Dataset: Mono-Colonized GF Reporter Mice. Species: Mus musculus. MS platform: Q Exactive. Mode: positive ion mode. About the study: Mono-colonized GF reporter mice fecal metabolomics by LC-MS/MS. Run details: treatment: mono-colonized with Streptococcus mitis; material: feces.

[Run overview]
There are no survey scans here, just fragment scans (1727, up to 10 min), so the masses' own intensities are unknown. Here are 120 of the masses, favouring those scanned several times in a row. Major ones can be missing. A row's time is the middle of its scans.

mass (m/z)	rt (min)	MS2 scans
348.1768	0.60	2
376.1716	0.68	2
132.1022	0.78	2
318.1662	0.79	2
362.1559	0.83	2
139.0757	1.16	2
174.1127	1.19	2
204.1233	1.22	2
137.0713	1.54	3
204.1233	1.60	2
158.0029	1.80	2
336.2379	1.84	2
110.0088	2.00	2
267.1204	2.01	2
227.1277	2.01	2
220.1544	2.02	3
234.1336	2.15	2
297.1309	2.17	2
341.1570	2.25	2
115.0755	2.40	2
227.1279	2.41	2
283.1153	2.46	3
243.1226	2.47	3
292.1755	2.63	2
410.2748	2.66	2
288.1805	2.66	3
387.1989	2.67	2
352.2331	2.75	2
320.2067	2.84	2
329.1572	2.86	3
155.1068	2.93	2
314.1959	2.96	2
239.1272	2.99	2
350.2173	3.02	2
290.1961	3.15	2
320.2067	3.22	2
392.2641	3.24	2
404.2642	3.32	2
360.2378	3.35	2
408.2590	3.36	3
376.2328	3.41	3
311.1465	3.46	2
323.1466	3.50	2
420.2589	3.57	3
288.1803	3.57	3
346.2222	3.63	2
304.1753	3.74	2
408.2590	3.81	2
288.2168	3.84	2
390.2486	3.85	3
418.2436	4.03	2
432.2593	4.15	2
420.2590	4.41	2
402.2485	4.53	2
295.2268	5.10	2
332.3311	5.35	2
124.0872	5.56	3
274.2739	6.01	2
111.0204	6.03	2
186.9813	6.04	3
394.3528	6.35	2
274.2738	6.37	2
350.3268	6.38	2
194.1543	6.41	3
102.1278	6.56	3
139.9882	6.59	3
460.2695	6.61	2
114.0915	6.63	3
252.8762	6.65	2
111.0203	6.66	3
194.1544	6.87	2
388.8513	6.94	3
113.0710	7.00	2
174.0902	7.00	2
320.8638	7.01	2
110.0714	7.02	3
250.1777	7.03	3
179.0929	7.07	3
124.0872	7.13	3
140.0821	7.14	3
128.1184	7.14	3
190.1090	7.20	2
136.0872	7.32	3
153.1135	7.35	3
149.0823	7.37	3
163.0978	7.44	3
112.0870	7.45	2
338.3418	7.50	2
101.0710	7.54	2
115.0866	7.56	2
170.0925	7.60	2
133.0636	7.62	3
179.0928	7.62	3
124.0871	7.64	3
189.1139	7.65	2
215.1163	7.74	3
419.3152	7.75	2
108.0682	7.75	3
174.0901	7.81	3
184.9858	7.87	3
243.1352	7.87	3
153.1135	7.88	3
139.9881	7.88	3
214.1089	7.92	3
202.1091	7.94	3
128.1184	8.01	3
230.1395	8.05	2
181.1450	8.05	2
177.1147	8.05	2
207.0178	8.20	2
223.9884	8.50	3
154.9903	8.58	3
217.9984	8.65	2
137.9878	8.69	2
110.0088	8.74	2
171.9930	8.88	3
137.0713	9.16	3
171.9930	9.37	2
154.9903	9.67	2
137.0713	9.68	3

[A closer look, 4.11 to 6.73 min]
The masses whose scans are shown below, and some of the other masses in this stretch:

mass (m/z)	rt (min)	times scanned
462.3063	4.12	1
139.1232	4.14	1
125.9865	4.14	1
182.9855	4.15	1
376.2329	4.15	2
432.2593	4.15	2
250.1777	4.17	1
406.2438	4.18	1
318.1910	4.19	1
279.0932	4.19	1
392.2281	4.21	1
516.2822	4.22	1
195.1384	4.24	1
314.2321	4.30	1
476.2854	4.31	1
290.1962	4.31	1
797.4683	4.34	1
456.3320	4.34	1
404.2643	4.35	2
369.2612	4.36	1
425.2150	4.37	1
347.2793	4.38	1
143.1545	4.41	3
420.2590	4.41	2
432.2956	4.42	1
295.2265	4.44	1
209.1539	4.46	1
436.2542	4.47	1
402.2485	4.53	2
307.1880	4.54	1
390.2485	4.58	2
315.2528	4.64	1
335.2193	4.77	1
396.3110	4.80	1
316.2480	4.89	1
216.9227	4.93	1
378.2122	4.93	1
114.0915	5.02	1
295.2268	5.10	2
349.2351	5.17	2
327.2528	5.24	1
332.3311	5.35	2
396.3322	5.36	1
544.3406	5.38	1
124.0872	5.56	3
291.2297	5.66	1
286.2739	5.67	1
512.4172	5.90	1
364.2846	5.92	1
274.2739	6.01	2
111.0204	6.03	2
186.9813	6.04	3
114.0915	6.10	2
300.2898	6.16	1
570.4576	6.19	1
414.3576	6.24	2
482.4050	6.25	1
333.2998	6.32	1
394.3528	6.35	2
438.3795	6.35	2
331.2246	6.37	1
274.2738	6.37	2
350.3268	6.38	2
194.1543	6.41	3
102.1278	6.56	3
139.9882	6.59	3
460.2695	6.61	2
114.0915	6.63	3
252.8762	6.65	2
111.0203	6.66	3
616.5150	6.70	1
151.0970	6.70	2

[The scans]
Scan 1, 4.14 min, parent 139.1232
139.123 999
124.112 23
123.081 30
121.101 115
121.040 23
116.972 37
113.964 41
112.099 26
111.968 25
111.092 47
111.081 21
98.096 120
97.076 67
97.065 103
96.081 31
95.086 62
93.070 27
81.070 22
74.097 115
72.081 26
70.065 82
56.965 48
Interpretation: Ion formula probably C8H15N2+. This spectrum alone may not be enough to confirm it.
Peak assignments: m/z 70.065 C4H8N+ (loss of C4H7N) | m/z 72.081 C4H10N+ (loss of C4H5N) | m/z 74.097 C4H12N+ (loss of C4H3N) | m/z 81.070 C6H9+ (loss of C2H6N2) | m/z 93.070 C7H9+ (loss of CH6N2) | m/z 95.086 C7H11+ (loss of CH4N2) | m/z 96.081 C6H10N+ (loss of C2H5N) | m/z 97.076 C5H9N2+ (loss of C3H6) | m/z 98.096 C6H12N+ (loss of C2H3N) | m/z 111.092 C6H11N2+ (loss of C2H4) | m/z 139.123 precursor

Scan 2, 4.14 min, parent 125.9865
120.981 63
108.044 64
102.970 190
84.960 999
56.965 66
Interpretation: Likely calcium adduct ion: CaC3H4NO2+.

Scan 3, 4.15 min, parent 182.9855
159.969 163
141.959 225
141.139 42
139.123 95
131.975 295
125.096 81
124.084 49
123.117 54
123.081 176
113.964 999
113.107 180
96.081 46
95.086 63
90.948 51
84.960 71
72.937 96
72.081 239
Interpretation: Reads as inorganic or metal-containing ion.

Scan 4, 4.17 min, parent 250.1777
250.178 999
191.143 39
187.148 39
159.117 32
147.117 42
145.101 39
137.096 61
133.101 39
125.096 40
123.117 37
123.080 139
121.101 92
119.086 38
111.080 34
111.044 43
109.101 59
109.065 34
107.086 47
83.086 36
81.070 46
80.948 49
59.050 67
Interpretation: [M+Na]+ of C13H25NO2; a weak lead is 13-aminotridec-8-enoic acid, NCCCCC=CCCCCCCC(=O)O or something close to it. Class: Fatty Acyls. This ion alone may not settle the call.
Peak assignments: m/z 59.050 C3H7O+ | m/z 81.070 C6H9+ | m/z 83.086 C6H11+ | m/z 107.086 C8H11+ | m/z 109.065 C7H9O+ | m/z 109.101 C8H13+ | m/z 111.044 C6H7O2+ | m/z 111.080 C7H11O+ | m/z 119.086 C9H11+ | m/z 121.101 C9H13+ | m/z 123.117 C9H15+ | m/z 125.096 C8H13O+ | m/z 133.101 C10H13+ | m/z 137.096 C9H13O+ | m/z 145.101 C11H13+ | m/z 147.117 C11H15+ | m/z 159.117 C12H15+ | m/z 191.143 C13H19O+ | m/z 250.178 precursor

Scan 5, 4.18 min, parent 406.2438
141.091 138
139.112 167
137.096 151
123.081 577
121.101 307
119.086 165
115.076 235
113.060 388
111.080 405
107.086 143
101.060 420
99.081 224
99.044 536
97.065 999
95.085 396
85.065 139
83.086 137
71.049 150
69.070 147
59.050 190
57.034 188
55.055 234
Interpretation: C19H36NO8+; most likely C19H32O8 as [M+NH4]+. No structure assigned.
Peak assignments: m/z 55.055 C4H7+ | m/z 57.034 C3H5O+ | m/z 59.050 C3H7O+ | m/z 69.070 C5H9+ | m/z 71.049 C4H7O+ | m/z 83.086 C6H11+ | m/z 85.065 C5H9O+ | m/z 95.085 C7H11+ | m/z 97.065 C6H9O+ | m/z 99.044 C5H7O2+ | m/z 99.081 C6H11O+ | m/z 101.060 C5H9O2+ | m/z 107.086 C8H11+ | m/z 111.080 C7H11O+ | m/z 113.060 C6H9O2+ | m/z 115.076 C6H11O2+ | m/z 119.086 C9H11+ | m/z 121.101 C9H13+ | m/z 137.096 C9H13O+ | m/z 139.112 C9H15O+ | m/z 141.091 C8H13O2+

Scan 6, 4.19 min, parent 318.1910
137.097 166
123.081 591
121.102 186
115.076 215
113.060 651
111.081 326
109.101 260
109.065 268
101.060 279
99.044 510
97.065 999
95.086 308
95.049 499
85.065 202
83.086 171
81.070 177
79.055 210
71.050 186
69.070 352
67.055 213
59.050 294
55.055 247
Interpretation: C15H28NO6+; most likely C15H24O6 as [M+NH4]+. No structure assigned.
Peak assignments: m/z 55.055 C4H7+ | m/z 59.050 C3H7O+ | m/z 67.055 C5H7+ | m/z 69.070 C5H9+ | m/z 71.050 C4H7O+ | m/z 79.055 C6H7+ | m/z 81.070 C6H9+ | m/z 83.086 C6H11+ | m/z 85.065 C5H9O+ | m/z 95.049 C6H7O+ | m/z 95.086 C7H11+ | m/z 97.065 C6H9O+ | m/z 99.044 C5H7O2+ | m/z 101.060 C5H9O2+ | m/z 109.065 C7H9O+ | m/z 109.101 C8H13+ | m/z 111.081 C7H11O+ | m/z 113.060 C6H9O2+ | m/z 115.076 C6H11O2+ | m/z 121.102 C9H13+ | m/z 137.097 C9H13O+

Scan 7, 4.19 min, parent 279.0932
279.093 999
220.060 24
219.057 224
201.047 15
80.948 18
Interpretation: Ion formula probably C18H16OP+.

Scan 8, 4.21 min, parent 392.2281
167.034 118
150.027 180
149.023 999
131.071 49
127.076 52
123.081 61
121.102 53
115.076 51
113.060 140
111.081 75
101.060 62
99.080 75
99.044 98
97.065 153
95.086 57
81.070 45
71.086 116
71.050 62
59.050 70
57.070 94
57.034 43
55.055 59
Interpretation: Ion formula probably C18H34NO8+.
Peak assignments: m/z 55.055 C4H7+ | m/z 57.034 C3H5O+ | m/z 57.070 C4H9+ | m/z 59.050 C3H7O+ | m/z 71.050 C4H7O+ | m/z 71.086 C5H11+ | m/z 81.070 C6H9+ | m/z 95.086 C7H11+ | m/z 97.065 C6H9O+ | m/z 99.044 C5H7O2+ | m/z 99.080 C6H11O+ | m/z 101.060 C5H9O2+ | m/z 111.081 C7H11O+ | m/z 113.060 C6H9O2+ | m/z 115.076 C6H11O2+ | m/z 121.102 C9H13+ | m/z 127.076 C7H11O2+ | m/z 131.071 C6H11O3+ | m/z 149.023 C8H5O3+ | m/z 167.034 C8H7O4+

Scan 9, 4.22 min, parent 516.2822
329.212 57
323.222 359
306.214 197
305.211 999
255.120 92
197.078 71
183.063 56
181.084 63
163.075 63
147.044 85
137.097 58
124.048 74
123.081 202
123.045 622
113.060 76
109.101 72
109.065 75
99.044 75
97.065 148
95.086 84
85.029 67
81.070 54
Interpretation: C25H42NO10+; most likely C25H38O10 as [M+NH4]+. No structure assigned.
Peak assignments: m/z 81.070 C6H9+ | m/z 85.029 C4H5O2+ | m/z 95.086 C7H11+ | m/z 97.065 C6H9O+ | m/z 99.044 C5H7O2+ | m/z 109.065 C7H9O+ | m/z 109.101 C8H13+ | m/z 113.060 C6H9O2+ | m/z 123.045 C7H7O2+ | m/z 137.097 C9H13O+ | m/z 147.044 C9H7O2+ | m/z 163.075 C10H11O2+ | m/z 305.211 C19H29O3+ | m/z 323.222 C19H31O4+

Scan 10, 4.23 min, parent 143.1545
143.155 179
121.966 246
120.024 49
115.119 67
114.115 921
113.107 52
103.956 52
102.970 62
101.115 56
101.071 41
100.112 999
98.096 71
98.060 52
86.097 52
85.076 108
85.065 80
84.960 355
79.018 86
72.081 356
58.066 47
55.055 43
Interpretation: C8H19N2+; most likely C8H18N2 as [M+H]+. No structure assigned.
Peak assignments: m/z 55.055 C4H7+ (loss of C4H12N2) | m/z 58.066 C3H8N+ (loss of C5H11N) | m/z 72.081 C4H10N+ (loss of C4H9N) | m/z 85.076 C4H9N2+ (loss of C4H10) | m/z 86.097 C5H12N+ (loss of C3H7N) | m/z 98.096 C6H12N+ (loss of C2H7N) | m/z 100.112 C6H14N+ (loss of C2H5N) | m/z 113.107 C6H13N2+ (loss of C2H6) | m/z 143.155 precursor

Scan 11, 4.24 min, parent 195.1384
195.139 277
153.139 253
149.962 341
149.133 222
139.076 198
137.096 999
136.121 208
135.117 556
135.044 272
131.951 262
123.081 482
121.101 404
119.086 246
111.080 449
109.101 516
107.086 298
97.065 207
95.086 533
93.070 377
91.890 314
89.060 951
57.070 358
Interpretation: C12H19O2+; most likely C12H18O2 as [M+H]+. No structure assigned.
Peak assignments: m/z 57.070 C4H9+ | m/z 93.070 C7H9+ | m/z 95.086 C7H11+ | m/z 97.065 C6H9O+ (loss of C6H10O) | m/z 107.086 C8H11+ (loss of C4H8O2) | m/z 109.101 C8H13+ (loss of C4H6O2) | m/z 111.080 C7H11O+ (loss of C5H8O) | m/z 119.086 C9H11+ (loss of C3H8O2) | m/z 121.101 C9H13+ (loss of C3H6O2) | m/z 135.117 C10H15+ (loss of C2H4O2) | m/z 137.096 C9H13O+ (loss of C3H6O) | m/z 139.076 C8H11O2+ (loss of C4H8) | m/z 149.133 C11H17+ (loss of CH2O2) | m/z 195.139 precursor

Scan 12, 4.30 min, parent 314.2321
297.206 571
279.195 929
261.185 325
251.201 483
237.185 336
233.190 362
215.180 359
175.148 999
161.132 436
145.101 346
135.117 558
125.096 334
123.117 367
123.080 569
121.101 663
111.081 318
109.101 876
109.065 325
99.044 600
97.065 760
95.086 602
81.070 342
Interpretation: C17H32NO4+; most likely C17H28O4 as [M+NH4]+. No structure assigned.
Peak assignments: m/z 81.070 C6H9+ | m/z 95.086 C7H11+ | m/z 97.065 C6H9O+ | m/z 99.044 C5H7O2+ | m/z 109.065 C7H9O+ | m/z 109.101 C8H13+ | m/z 111.081 C7H11O+ | m/z 121.101 C9H13+ | m/z 123.117 C9H15+ | m/z 125.096 C8H13O+ | m/z 135.117 C10H15+ | m/z 145.101 C11H13+ | m/z 161.132 C12H17+ | m/z 215.180 C16H23+ | m/z 233.190 C16H25O+ | m/z 237.185 C15H25O2+ (loss of C2H7NO2) | m/z 251.201 C16H27O2+ (loss of CH5NO2) | m/z 261.185 C17H25O2+ (loss of 2 H2O + NH3) | m/z 279.195 C17H27O3+ (loss of H2O + NH3) | m/z 297.206 C17H29O4+ (loss of NH3)
Ranked candidates for C17H28O4 [M+NH4]+: 10-Deoxymethynolide, CCC1OC(=O)C(C)C(O)C(C)CC(C)C(=O)C=CC1C (10%) | other (90%)

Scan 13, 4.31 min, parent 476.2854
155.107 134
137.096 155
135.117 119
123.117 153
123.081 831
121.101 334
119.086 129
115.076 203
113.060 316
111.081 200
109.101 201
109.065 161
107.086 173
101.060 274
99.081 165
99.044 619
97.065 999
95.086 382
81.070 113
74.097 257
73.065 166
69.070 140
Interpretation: Ion formula probably C23H42NO9+.
Peak assignments: m/z 69.070 C5H9+ | m/z 73.065 C4H9O+ | m/z 81.070 C6H9+ | m/z 95.086 C7H11+ | m/z 97.065 C6H9O+ | m/z 99.044 C5H7O2+ | m/z 99.081 C6H11O+ | m/z 101.060 C5H9O2+ | m/z 107.086 C8H11+ | m/z 109.065 C7H9O+ | m/z 109.101 C8H13+ | m/z 111.081 C7H11O+ | m/z 113.060 C6H9O2+ | m/z 115.076 C6H11O2+ | m/z 119.086 C9H11+ | m/z 121.101 C9H13+ | m/z 123.117 C9H15+ | m/z 135.117 C10H15+ | m/z 137.096 C9H13O+ | m/z 155.107 C9H15O2+

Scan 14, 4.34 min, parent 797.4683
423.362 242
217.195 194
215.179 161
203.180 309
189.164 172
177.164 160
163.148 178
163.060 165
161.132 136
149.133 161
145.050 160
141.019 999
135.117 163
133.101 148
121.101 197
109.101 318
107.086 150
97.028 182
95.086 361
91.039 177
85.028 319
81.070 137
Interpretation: [M+H]+ of C42H68O14; a weak lead is Soyasaponin III, CC1(C)CC(O)C2(C)CCC3(C)C(=CCC4C5(C)CCC(OC6OC(C(=O)O)C(O)C(O)C6OC6OC(CO)C(O)C(O)C6O)C(C)(CO)C5CCC43C)C2C1 or something close to it.
Peak assignments: m/z 81.070 C6H9+ | m/z 85.028 C4H5O2+ | m/z 91.039 C3H7O3+ | m/z 95.086 C7H11+ | m/z 97.028 C5H5O2+ | m/z 107.086 C8H11+ | m/z 109.101 C8H13+ | m/z 121.101 C9H13+ | m/z 133.101 C10H13+ | m/z 135.117 C10H15+ | m/z 141.019 C6H5O4+ | m/z 145.050 C6H9O4+ | m/z 149.133 C11H17+ | m/z 161.132 C12H17+ | m/z 163.060 C6H11O5+ | m/z 163.148 C12H19+ | m/z 177.164 C13H21+ | m/z 189.164 C14H21+ | m/z 203.180 C15H23+ | m/z 215.179 C16H23+ | m/z 217.195 C16H25+ | m/z 423.362 C30H47O+
Ranked candidates for C42H68O14 [M+H]+: Soyasaponin III, CC1(C)CC(O)C2(C)CCC3(C)C(=CCC4C5(C)CCC(OC6OC(C(=O)O)C(O)C(O)C6OC6OC(CO)C(O)C(O)C6O)C(C)(CO)C5CCC43C)C2C1 (29%) | other (71%)

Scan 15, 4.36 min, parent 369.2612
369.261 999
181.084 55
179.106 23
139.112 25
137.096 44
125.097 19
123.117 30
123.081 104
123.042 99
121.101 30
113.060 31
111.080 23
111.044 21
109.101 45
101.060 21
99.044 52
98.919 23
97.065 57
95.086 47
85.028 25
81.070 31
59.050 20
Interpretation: C19H38NaO5+; most likely C19H38O5 as [M+Na]+. No structure assigned. Class: Fatty Acyls. This ion alone may not settle the call.
Peak assignments: m/z 59.050 C3H7O+ | m/z 81.070 C6H9+ | m/z 85.028 C4H5O2+ | m/z 95.086 C7H11+ | m/z 97.065 C6H9O+ | m/z 99.044 C5H7O2+ | m/z 101.060 C5H9O2+ | m/z 109.101 C8H13+ | m/z 111.044 C6H7O2+ | m/z 111.080 C7H11O+ | m/z 113.060 C6H9O2+ | m/z 121.101 C9H13+ | m/z 123.042 C5H8NaO2+ | m/z 123.117 C9H15+ | m/z 125.097 C8H13O+ | m/z 137.096 C9H13O+ | m/z 139.112 C9H15O+ | m/z 179.106 C11H15O2+ | m/z 181.084 C8H14NaO3+ | m/z 369.261 precursor

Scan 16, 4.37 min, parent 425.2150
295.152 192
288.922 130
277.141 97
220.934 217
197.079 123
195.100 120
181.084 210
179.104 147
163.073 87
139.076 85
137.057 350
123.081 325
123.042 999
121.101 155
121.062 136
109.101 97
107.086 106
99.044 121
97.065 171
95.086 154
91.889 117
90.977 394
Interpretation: C20H34NaO8+; most likely C20H34O8 as [M+Na]+. No structure assigned.
Peak assignments: m/z 95.086 C7H11+ | m/z 97.065 C6H9O+ | m/z 99.044 C5H7O2+ | m/z 107.086 C8H11+ | m/z 109.101 C8H13+ | m/z 121.062 C6H10NaO+ | m/z 121.101 C9H13+ | m/z 123.042 C5H8NaO2+ | m/z 137.057 C6H10NaO2+ | m/z 139.076 C8H11O2+ | m/z 163.073 C8H12NaO2+ | m/z 179.104 C9H16NaO2+ | m/z 181.084 C8H14NaO3+ | m/z 195.100 C9H16NaO3+ | m/z 197.079 C8H14NaO4+ | m/z 277.141 C14H22NaO4+ | m/z 295.152 C14H24NaO5+

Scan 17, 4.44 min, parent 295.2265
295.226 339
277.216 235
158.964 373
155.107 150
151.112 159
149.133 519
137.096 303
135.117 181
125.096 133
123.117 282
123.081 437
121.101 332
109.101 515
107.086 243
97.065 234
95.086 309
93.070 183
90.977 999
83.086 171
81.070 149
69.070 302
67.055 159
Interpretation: The ion is C18H31O3+.
Peak assignments: m/z 67.055 C5H7+ | m/z 69.070 C5H9+ | m/z 81.070 C6H9+ | m/z 83.086 C6H11+ | m/z 93.070 C7H9+ | m/z 95.086 C7H11+ | m/z 97.065 C6H9O+ | m/z 107.086 C8H11+ | m/z 109.101 C8H13+ | m/z 121.101 C9H13+ | m/z 123.117 C9H15+ | m/z 125.096 C8H13O+ | m/z 135.117 C10H15+ | m/z 137.096 C9H13O+ | m/z 149.133 C11H17+ | m/z 151.112 C10H15O+ | m/z 155.107 C9H15O2+ | m/z 277.216 C18H29O2+ (loss of H2O) | m/z 295.226 precursor

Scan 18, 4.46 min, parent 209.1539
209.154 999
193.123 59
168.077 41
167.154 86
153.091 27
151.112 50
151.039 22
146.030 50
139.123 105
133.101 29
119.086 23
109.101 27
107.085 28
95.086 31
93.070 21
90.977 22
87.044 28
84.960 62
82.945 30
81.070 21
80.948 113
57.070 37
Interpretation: The ion is C13H21O2+. A better scan would help confirm this.

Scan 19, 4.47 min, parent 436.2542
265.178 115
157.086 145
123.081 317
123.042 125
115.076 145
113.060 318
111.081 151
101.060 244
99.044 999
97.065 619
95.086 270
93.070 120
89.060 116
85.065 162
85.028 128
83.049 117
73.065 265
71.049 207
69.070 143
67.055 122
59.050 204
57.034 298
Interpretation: Ion formula probably C20H38NO9+.
Peak assignments: m/z 57.034 C3H5O+ | m/z 59.050 C3H7O+ | m/z 67.055 C5H7+ | m/z 69.070 C5H9+ | m/z 71.049 C4H7O+ | m/z 73.065 C4H9O+ | m/z 83.049 C5H7O+ | m/z 85.028 C4H5O2+ | m/z 85.065 C5H9O+ | m/z 89.060 C4H9O2+ | m/z 93.070 C7H9+ | m/z 95.086 C7H11+ | m/z 97.065 C6H9O+ | m/z 99.044 C5H7O2+ | m/z 101.060 C5H9O2+ | m/z 111.081 C7H11O+ | m/z 113.060 C6H9O2+ | m/z 115.076 C6H11O2+ | m/z 157.086 C8H13O3+

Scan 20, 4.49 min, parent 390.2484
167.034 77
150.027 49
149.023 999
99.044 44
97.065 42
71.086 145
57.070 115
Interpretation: Ion formula probably C19H36NO7+. A better scan would help confirm this.
Peak assignments: m/z 57.070 C4H9+ | m/z 71.086 C5H11+ | m/z 97.065 C6H9O+ | m/z 99.044 C5H7O2+ | m/z 149.023 C8H5O3+ | m/z 167.034 C8H7O4+

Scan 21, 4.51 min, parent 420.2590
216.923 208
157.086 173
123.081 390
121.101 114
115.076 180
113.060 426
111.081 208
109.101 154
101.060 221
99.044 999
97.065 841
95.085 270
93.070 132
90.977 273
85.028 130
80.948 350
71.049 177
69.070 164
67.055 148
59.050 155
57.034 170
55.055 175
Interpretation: Appears at about the same time as scan 16, and together they fit one molecule, C20H34O8, as [M+Na]+ there and [M+NH4]+ here. That would make the ion C20H38NO8+.
Peak assignments: m/z 55.055 C4H7+ | m/z 57.034 C3H5O+ | m/z 59.050 C3H7O+ | m/z 67.055 C5H7+ | m/z 69.070 C5H9+ | m/z 71.049 C4H7O+ | m/z 85.028 C4H5O2+ | m/z 93.070 C7H9+ | m/z 95.085 C7H11+ | m/z 97.065 C6H9O+ | m/z 99.044 C5H7O2+ | m/z 101.060 C5H9O2+ | m/z 109.101 C8H13+ | m/z 111.081 C7H11O+ | m/z 113.060 C6H9O2+ | m/z 115.076 C6H11O2+ | m/z 121.101 C9H13+ | m/z 157.086 C8H13O3+

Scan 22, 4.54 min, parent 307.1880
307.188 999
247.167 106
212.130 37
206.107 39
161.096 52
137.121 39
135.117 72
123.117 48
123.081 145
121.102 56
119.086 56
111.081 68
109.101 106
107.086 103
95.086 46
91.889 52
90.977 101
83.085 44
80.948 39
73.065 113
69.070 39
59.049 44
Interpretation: Ion formula probably C16H28NaO4+.
Peak assignments: m/z 59.049 C3H7O+ | m/z 69.070 C5H9+ | m/z 73.065 C4H9O+ | m/z 83.085 C6H11+ | m/z 95.086 C7H11+ | m/z 107.086 C8H11+ | m/z 109.101 C8H13+ | m/z 111.081 C7H11O+ | m/z 119.086 C9H11+ | m/z 121.102 C9H13+ | m/z 123.117 C9H15+ | m/z 135.117 C10H15+ | m/z 161.096 C11H13O+ | m/z 247.167 C14H24NaO2+ (loss of C2H4O2) | m/z 307.188 precursor

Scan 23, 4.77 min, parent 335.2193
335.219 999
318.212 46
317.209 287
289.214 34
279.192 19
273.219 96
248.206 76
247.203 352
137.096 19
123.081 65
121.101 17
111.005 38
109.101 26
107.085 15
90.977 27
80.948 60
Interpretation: C18H32NaO4+; most likely C18H32O4 as [M+Na]+. No structure assigned.
Peak assignments: m/z 107.085 C8H11+ | m/z 109.101 C8H13+ | m/z 111.005 C3H4NaO3+ | m/z 121.101 C9H13+ | m/z 137.096 C9H13O+ | m/z 247.203 C15H28NaO+ (loss of C3H4O3) | m/z 273.219 C17H30NaO+ (loss of CH2O3) | m/z 279.192 C15H28NaO3+ (loss of C3H4O) | m/z 289.214 C17H30NaO2+ (loss of CH2O2) | m/z 317.209 C18H30NaO3+ (loss of H2O) | m/z 335.219 precursor

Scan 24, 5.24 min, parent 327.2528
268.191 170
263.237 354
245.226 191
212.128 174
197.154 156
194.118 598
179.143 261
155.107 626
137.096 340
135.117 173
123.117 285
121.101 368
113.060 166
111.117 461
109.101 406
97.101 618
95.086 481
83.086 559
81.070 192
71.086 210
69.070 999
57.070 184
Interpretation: C19H35O4+; most likely C19H34O4 as [M+H]+. No structure assigned.
Peak assignments: m/z 57.070 C4H9+ | m/z 69.070 C5H9+ | m/z 71.086 C5H11+ | m/z 81.070 C6H9+ | m/z 83.086 C6H11+ | m/z 95.086 C7H11+ | m/z 97.101 C7H13+ | m/z 109.101 C8H13+ | m/z 111.117 C8H15+ | m/z 113.060 C6H9O2+ | m/z 121.101 C9H13+ | m/z 123.117 C9H15+ | m/z 135.117 C10H15+ | m/z 137.096 C9H13O+ | m/z 155.107 C9H15O2+ | m/z 179.143 C12H19O+ | m/z 197.154 C12H21O2+ | m/z 245.226 C18H29+ | m/z 263.237 C18H31O+ (loss of CH2O2 + H2O)

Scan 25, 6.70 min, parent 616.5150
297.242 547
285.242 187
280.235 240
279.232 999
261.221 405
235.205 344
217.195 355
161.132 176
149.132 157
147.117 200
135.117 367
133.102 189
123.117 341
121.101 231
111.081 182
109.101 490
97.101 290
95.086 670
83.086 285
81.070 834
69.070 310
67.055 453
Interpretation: The ion is C35H70NO7+. Class: Fatty Acyls.
Peak assignments: m/z 67.055 C5H7+ | m/z 69.070 C5H9+ | m/z 81.070 C6H9+ | m/z 83.086 C6H11+ | m/z 95.086 C7H11+ | m/z 97.101 C7H13+ | m/z 109.101 C8H13+ | m/z 111.081 C7H11O+ | m/z 121.101 C9H13+ | m/z 123.117 C9H15+ | m/z 133.102 C10H13+ | m/z 135.117 C10H15+ | m/z 147.117 C11H15+ | m/z 149.132 C11H17+ | m/z 161.132 C12H17+ | m/z 217.195 C16H25+ | m/z 235.205 C16H27O+ | m/z 261.221 C18H29O+ | m/z 279.232 C18H31O2+ | m/z 285.242 C17H33O3+ | m/z 297.242 C18H33O3+

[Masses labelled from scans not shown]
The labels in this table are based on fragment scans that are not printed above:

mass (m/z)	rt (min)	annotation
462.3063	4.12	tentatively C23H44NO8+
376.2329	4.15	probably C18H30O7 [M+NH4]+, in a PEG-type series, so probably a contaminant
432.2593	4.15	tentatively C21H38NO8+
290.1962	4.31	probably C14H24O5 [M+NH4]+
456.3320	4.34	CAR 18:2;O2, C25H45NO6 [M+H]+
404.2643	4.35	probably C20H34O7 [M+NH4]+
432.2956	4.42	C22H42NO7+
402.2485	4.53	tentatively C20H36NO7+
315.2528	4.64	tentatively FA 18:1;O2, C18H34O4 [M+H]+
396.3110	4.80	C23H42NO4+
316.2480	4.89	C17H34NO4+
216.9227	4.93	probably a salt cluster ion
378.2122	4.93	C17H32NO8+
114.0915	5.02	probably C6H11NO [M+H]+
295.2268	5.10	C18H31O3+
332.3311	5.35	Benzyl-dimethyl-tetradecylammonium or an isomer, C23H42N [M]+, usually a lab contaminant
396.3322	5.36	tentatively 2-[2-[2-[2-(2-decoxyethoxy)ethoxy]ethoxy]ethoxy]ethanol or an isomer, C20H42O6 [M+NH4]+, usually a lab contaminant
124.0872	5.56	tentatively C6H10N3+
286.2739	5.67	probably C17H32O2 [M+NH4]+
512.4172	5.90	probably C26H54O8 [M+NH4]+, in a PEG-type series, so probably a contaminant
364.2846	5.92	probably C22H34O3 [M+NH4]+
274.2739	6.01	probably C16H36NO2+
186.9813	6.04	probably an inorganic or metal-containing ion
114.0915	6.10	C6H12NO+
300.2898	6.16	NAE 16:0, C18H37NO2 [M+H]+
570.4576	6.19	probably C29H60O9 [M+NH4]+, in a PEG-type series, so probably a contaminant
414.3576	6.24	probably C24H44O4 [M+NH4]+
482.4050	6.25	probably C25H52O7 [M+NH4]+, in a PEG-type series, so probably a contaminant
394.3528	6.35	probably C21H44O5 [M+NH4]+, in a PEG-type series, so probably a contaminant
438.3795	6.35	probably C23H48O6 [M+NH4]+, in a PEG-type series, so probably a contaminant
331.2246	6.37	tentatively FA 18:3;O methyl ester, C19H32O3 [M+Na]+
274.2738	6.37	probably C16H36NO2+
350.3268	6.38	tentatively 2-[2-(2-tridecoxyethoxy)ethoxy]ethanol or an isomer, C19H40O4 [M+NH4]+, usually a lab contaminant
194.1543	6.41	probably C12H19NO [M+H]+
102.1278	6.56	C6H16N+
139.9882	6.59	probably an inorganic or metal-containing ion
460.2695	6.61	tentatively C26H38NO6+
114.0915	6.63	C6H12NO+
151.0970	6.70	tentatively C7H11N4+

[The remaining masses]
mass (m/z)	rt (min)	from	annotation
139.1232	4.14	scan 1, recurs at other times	tentatively C8H15N2+ (perhaps background, or a peak's tail)
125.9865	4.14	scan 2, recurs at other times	probably a calcium adduct ion (perhaps background, or a peak's tail)
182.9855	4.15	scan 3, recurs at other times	probably an inorganic or metal-containing ion (perhaps background, or a peak's tail)
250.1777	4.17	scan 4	tentatively 13-aminotridec-8-enoic acid or an isomer, C13H25NO2 [M+Na]+
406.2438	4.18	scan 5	probably C19H32O8 [M+NH4]+
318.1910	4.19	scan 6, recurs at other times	probably C15H24O6 [M+NH4]+ (perhaps background, or a peak's tail)
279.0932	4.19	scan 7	tentatively C18H16OP+
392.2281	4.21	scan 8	tentatively C18H34NO8+
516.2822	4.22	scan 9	probably C25H38O10 [M+NH4]+
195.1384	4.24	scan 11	probably C12H18O2 [M+H]+
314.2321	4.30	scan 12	probably C17H28O4 [M+NH4]+
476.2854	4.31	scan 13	tentatively C23H42NO9+
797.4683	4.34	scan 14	tentatively Soyasaponin III or an isomer, C42H68O14 [M+H]+
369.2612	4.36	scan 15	probably C19H38O5 [M+Na]+
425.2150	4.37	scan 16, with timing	probably [M+Na]+ of the molecule that gives 420.2590 (C20H34O8), in a PEG-type series, so probably a contaminant
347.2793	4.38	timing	probably [M+H]+ of the molecule that gives 369.2612 (C19H38O5)
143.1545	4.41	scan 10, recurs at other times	probably C8H18N2 [M+H]+ (perhaps background, or a peak's tail)
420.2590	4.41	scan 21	probably C20H34O8 [M+NH4]+, in a PEG-type series, so probably a contaminant
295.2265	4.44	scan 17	C18H31O3+
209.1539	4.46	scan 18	probably C13H21O2+
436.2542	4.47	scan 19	tentatively C20H38NO9+
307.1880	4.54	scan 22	tentatively C16H28NaO4+
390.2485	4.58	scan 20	tentatively C19H36NO7+
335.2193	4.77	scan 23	probably C18H32O4 [M+Na]+
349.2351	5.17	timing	probably [M+Na]+ of the molecule that gives 327.2528 (C19H34O4)
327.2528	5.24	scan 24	probably C19H34O4 [M+H]+
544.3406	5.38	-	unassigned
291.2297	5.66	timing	probably [M+Na]+ of the molecule that gives 286.2739 (C17H32O2)
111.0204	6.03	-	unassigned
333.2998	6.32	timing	probably [M+H]+ of the molecule that gives 350.3268 (tentatively 2-[2-(2-tridecoxyethoxy)ethoxy]ethanol or an isomer), usually a lab contaminant
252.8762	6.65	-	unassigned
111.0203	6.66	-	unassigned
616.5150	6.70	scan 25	C35H70NO7+

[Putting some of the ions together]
- At 4.36 min, 2 masses probably come from one molecule, C19H38O5: 369.2612 [M+Na]+ and 347.2793 [M+H]+.
- At 4.41 min, 2 masses probably come from one molecule, C20H34O8, in a PEG-type series, so probably a contaminant: 420.2590 [M+NH4]+ and 425.2150 [M+Na]+.
- At 5.24 min, 2 masses probably come from one molecule, C19H34O4: 327.2528 [M+H]+ and 349.2351 [M+Na]+.
- At 5.67 min, 2 masses probably come from one molecule, C17H32O2: 286.2739 [M+NH4]+ and 291.2297 [M+Na]+.
- At 6.38 min, 2 masses probably come from one molecule, tentatively 2-[2-(2-tridecoxyethoxy)ethoxy]ethanol or an isomer (C19H40O4), usually a lab contaminant: 350.3268 [M+NH4]+ and 333.2998 [M+H]+.